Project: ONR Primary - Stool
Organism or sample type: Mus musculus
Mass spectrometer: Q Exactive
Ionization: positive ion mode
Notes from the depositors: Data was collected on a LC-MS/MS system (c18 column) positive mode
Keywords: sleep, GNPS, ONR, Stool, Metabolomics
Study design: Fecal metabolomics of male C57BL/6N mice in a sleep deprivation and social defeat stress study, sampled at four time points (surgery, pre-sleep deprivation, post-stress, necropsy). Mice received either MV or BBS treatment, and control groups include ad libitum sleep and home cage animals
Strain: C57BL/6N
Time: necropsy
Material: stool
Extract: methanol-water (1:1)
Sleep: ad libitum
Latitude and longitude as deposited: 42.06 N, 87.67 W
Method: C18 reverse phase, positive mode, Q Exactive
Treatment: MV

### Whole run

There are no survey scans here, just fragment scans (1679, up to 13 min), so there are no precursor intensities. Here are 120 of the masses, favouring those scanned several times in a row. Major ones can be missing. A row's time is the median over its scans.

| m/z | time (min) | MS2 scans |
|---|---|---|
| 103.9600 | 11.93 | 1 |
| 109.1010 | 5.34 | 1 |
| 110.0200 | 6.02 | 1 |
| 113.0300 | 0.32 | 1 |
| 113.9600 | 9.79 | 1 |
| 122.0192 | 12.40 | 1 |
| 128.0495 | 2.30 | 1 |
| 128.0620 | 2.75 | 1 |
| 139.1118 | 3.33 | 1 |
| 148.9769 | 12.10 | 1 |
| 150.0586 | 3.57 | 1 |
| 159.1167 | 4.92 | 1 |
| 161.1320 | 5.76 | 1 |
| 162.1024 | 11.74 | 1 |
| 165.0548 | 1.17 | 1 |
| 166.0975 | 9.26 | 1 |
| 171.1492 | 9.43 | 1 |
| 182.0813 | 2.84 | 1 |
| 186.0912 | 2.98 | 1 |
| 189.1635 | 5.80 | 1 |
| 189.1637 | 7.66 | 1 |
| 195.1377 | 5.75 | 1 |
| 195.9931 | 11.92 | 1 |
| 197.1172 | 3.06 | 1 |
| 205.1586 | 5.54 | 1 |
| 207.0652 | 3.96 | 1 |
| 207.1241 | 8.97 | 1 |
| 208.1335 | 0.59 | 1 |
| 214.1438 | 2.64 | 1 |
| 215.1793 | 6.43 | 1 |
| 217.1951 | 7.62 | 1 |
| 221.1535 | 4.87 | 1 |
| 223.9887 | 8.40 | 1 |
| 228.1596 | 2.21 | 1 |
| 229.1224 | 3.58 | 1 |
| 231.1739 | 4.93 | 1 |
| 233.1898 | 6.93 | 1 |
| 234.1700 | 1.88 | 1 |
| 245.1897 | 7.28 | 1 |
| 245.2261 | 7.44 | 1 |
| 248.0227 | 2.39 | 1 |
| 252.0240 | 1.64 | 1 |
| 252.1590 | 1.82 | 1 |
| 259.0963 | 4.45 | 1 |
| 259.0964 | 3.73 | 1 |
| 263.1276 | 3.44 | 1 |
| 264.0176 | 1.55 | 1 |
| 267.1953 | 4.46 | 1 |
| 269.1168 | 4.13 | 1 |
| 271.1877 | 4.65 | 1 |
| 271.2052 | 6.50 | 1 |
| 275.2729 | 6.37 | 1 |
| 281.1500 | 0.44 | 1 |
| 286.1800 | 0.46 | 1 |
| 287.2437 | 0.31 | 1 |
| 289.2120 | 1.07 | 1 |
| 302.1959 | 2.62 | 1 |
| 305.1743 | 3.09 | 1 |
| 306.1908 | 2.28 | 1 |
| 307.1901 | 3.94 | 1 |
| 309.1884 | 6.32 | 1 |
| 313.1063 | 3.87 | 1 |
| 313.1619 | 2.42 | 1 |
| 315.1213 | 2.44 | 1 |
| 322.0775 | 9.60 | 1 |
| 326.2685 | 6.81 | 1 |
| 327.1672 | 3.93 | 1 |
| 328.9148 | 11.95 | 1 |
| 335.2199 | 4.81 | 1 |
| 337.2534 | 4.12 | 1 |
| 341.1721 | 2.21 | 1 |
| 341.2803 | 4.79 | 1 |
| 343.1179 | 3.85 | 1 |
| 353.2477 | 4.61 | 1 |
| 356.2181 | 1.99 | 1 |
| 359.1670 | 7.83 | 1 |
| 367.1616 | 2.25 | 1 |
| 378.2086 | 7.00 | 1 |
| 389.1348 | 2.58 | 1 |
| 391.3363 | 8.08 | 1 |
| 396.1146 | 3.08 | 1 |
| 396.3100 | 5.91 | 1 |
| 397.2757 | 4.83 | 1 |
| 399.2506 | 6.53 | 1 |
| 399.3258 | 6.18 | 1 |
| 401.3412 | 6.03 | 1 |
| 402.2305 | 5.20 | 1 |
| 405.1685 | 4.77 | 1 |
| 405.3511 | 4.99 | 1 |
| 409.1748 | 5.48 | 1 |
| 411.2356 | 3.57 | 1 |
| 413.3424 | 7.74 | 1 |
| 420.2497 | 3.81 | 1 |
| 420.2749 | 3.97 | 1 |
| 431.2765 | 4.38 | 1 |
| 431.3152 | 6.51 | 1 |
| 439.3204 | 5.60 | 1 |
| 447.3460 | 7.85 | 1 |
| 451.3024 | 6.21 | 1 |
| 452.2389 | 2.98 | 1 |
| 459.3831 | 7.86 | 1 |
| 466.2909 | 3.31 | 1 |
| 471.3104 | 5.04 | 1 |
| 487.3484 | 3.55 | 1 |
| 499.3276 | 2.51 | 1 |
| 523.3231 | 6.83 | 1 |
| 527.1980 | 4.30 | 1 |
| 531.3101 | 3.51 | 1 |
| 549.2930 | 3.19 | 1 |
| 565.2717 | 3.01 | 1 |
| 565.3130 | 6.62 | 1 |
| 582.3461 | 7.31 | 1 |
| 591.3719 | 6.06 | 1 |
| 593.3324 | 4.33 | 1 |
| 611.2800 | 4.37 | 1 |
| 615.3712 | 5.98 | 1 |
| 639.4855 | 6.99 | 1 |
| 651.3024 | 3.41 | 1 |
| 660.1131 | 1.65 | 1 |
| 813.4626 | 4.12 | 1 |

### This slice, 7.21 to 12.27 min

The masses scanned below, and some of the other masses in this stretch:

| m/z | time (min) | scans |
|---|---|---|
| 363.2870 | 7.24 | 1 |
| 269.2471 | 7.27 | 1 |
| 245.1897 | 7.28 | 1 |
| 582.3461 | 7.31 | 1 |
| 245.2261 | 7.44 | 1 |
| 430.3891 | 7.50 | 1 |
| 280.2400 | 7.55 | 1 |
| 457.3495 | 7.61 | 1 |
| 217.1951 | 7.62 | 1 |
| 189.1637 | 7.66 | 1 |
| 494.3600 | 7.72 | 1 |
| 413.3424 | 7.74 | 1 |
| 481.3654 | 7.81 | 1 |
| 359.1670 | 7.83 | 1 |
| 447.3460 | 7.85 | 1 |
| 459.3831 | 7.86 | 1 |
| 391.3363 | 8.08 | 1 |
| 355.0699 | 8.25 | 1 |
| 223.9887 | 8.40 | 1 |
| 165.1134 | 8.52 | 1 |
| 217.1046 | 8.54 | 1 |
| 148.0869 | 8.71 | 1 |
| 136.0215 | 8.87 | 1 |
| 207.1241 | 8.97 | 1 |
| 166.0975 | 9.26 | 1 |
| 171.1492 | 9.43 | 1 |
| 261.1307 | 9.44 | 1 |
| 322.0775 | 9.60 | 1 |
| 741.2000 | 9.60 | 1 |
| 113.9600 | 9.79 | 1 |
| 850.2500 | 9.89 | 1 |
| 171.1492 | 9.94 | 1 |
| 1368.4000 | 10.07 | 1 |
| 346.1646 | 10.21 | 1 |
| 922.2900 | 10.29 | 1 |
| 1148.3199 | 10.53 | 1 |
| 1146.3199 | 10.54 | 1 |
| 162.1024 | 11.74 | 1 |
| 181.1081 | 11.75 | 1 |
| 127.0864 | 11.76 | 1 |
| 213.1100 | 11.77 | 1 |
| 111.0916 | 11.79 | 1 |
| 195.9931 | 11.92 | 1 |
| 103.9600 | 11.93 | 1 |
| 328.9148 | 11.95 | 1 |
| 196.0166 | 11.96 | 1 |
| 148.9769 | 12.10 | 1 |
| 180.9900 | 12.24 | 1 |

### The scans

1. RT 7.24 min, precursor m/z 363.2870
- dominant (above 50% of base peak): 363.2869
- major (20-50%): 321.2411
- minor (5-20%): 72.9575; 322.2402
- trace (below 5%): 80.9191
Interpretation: Best ion formula, uncertain: C21H40NaO3+. Another ion of the same compound would help confirm this. Estimated probability 0.68.
Peaks:
- 363.2869 C21H40NaO3+ precursor
- 321.2411 C18H34NaO3+ (loss of C3H6)

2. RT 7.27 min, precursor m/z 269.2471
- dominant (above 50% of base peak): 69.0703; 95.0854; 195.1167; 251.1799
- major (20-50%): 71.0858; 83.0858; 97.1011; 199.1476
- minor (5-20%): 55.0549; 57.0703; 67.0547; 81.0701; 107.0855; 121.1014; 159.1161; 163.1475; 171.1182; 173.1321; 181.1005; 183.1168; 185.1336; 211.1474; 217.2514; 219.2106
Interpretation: Ion C17H33O2+, likely [M+H]+ of C17H32O2; structure open. Estimated probability 0.75.
Peaks:
- 219.2106 C16H27+
- 121.1014 C9H13+
- 107.0855 C8H11+
- 97.1011 C7H13+
- 95.0854 C7H11+
- 83.0858 C6H11+
- 81.0701 C6H9+
- 71.0858 C5H11+
- 69.0703 C5H9+
- 67.0547 C5H7+
- 57.0703 C4H9+
- 55.0549 C4H7+

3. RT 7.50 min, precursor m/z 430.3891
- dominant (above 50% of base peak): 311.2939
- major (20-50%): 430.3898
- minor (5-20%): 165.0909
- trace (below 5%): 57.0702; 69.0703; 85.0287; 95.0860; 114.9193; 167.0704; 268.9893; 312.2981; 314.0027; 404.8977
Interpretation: Composition C25H52NO4+; not identified further. This scan alone may not settle the call. Estimated probability 0.96.
Peaks:
- 430.3898 C25H52NO4+ precursor
- 311.2939 C20H39O2+
- 165.0909 C10H13O2+
- 85.0287 C4H5O2+
- 69.0703 C5H9+

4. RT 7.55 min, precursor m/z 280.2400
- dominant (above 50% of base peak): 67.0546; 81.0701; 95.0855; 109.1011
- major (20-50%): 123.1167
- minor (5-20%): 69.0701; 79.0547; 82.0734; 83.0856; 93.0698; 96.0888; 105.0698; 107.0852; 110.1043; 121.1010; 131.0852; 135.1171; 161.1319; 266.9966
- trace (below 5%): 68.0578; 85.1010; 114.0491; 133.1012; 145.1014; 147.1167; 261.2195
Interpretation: Fragments with one fitting formula: 135.1171 C10H15+, 123.1167 C9H15+, 121.1010 C9H13+, 109.1011 C8H13+, 107.0852 C8H11+, 105.0698 C8H9+, 95.0855 C7H11+, 93.0698 C7H9+, 83.0856 C6H11+, 81.0701 C6H9+, 79.0547 C6H7+, 69.0701 C5H9+, 67.0546 C5H7+.

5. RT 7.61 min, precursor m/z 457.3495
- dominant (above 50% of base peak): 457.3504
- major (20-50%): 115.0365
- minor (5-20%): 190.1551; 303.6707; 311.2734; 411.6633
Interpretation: Ion C24H50NaO6+, likely [M+Na]+ of C24H50O6; structure open. Estimated probability 0.83. Class: Organooxygen compounds. Another ion of the same compound would help confirm this.
Peaks:
- 457.3504 C24H50NaO6+ precursor
- 115.0365 C3H8NaO3+

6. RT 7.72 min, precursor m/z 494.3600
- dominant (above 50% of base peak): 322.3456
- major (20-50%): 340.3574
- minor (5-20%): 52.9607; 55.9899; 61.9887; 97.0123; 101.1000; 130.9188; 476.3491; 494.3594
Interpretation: Probably LPE O-20:1, C25H52NO6P, as [M+H]+. Estimated probability 0.88.
Peaks:
- 494.3594 C25H53NO6P+ precursor
- 476.3491 C25H51NO5P+ (loss of H2O)
- 340.3574 C22H46NO+
- 322.3456 C22H44N+

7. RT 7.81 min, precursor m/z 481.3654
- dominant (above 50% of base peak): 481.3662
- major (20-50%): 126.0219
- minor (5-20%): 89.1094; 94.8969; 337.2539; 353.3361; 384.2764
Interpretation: Composition C30H50NaO3+; not identified further. Another ion of the same compound would help confirm this.

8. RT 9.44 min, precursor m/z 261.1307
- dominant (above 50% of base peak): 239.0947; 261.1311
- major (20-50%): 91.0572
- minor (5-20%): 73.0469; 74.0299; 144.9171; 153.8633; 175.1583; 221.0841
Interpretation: Best ion formula, uncertain: C10H22NaO6+. Another ion of the same compound would help confirm this. Some main peaks are unassigned, so the spectrum may be mixed.

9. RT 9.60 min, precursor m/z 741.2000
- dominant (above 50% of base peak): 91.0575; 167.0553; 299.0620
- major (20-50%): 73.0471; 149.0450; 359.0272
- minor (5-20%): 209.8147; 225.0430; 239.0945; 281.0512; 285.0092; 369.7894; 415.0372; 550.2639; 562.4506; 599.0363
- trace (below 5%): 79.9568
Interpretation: Likely siloxane background ion. Estimated probability 0.95.

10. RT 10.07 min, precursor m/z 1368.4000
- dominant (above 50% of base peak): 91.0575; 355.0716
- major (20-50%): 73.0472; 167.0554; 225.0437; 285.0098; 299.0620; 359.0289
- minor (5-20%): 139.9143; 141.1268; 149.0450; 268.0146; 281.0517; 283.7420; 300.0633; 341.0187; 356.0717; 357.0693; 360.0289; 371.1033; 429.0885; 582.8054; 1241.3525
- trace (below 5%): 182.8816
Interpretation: Likely siloxane background ion. Estimated probability 0.95.

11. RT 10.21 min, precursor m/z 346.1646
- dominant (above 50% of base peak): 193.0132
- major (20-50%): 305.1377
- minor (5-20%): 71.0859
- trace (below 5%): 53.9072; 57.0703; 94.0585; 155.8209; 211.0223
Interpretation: Candidate ion formulas, none certain: C19H24NO5+, score 0.89. Assuming C19H24NO5+: assigned product ions: 305.1377 C17H21O5+, 193.0132 C9H5O5+, 71.0859 C5H11+.

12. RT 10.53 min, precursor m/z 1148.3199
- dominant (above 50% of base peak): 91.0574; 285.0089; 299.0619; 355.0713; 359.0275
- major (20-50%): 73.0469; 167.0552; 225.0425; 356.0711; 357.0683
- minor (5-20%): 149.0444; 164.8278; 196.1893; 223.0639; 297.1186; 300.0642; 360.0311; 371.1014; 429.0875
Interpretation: Likely siloxane background ion. Estimated probability 0.95.

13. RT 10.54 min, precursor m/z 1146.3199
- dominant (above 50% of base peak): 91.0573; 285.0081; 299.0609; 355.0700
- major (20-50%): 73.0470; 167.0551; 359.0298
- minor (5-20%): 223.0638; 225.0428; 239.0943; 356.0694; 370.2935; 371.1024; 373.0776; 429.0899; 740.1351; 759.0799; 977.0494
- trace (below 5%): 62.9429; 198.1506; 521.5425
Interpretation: Likely siloxane background ion. Estimated probability 0.95.

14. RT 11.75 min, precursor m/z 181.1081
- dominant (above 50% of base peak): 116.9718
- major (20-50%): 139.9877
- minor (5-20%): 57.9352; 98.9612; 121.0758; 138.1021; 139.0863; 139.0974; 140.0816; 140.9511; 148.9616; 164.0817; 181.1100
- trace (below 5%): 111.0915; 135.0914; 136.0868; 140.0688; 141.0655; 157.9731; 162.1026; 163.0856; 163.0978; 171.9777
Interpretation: Composition C8H13N4O+; not identified further. Another ion of the same compound would help confirm this. Some main peaks are unassigned, so the spectrum may be mixed.

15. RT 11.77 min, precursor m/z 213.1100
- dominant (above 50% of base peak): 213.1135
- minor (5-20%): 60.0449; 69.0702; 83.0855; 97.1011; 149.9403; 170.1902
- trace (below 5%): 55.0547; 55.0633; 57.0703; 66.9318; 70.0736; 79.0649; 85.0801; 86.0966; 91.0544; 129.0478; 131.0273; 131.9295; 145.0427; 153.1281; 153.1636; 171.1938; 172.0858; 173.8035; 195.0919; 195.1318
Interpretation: Fragments with one fitting formula: 97.1011 C7H13+, 83.0855 C6H11+, 69.0702 C5H9+, 60.0449 C2H6NO+, 57.0703 C4H9+, 55.0547 C4H7+.

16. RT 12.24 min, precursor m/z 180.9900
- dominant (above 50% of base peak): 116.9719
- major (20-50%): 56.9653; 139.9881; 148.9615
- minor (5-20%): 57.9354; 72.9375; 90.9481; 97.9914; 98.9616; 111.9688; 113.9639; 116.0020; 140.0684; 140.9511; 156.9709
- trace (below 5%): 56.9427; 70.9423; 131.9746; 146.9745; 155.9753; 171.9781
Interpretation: Likely inorganic or metal-containing ion. Estimated probability 0.80.

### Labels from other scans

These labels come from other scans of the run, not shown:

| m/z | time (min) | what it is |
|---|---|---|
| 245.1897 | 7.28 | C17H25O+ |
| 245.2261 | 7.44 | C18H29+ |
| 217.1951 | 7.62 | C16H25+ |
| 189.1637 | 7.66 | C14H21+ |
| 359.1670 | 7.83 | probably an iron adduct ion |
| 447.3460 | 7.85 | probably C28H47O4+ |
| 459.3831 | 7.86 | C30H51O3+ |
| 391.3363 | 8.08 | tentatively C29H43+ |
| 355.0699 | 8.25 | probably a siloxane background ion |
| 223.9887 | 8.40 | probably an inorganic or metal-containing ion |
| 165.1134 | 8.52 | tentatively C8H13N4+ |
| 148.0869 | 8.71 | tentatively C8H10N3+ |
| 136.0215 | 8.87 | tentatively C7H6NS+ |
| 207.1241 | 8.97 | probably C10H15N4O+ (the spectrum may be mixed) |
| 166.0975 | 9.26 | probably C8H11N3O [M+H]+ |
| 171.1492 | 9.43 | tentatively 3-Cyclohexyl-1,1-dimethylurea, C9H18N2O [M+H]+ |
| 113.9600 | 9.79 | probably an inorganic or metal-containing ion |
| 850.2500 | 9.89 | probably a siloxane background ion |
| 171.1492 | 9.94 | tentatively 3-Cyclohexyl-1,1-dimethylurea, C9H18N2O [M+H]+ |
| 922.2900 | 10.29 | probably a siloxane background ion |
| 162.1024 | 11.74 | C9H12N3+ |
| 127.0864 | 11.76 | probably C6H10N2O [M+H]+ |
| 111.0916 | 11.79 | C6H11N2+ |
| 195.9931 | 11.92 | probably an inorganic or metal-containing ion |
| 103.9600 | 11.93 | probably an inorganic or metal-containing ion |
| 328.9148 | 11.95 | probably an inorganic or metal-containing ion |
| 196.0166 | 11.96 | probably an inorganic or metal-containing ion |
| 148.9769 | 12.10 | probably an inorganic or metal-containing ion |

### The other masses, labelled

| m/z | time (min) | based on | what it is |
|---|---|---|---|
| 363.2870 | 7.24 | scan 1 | tentatively C21H40NaO3+ |
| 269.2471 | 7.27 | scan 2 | probably C17H32O2 [M+H]+ |
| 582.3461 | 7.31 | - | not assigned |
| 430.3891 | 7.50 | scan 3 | probably C25H52NO4+ |
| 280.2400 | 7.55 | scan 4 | not assigned |
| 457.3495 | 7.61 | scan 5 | probably C24H50O6 [M+Na]+ |
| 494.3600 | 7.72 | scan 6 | likely LPE O-20:1, C25H52NO6P [M+H]+ |
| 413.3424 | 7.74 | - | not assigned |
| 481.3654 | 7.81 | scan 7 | probably C30H50NaO3+ |
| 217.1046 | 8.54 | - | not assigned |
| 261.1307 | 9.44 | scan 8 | tentatively C10H22NaO6+ (the spectrum may be mixed) |
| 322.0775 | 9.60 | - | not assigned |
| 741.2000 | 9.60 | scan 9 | probably a siloxane background ion |
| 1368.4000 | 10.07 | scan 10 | probably a siloxane background ion |
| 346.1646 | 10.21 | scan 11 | not assigned |
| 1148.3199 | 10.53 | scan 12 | probably a siloxane background ion |
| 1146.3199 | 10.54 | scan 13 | probably a siloxane background ion |
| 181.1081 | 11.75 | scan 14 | probably C8H13N4O+ (the spectrum may be mixed) |
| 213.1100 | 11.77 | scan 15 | not assigned |
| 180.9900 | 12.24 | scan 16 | probably an inorganic or metal-containing ion |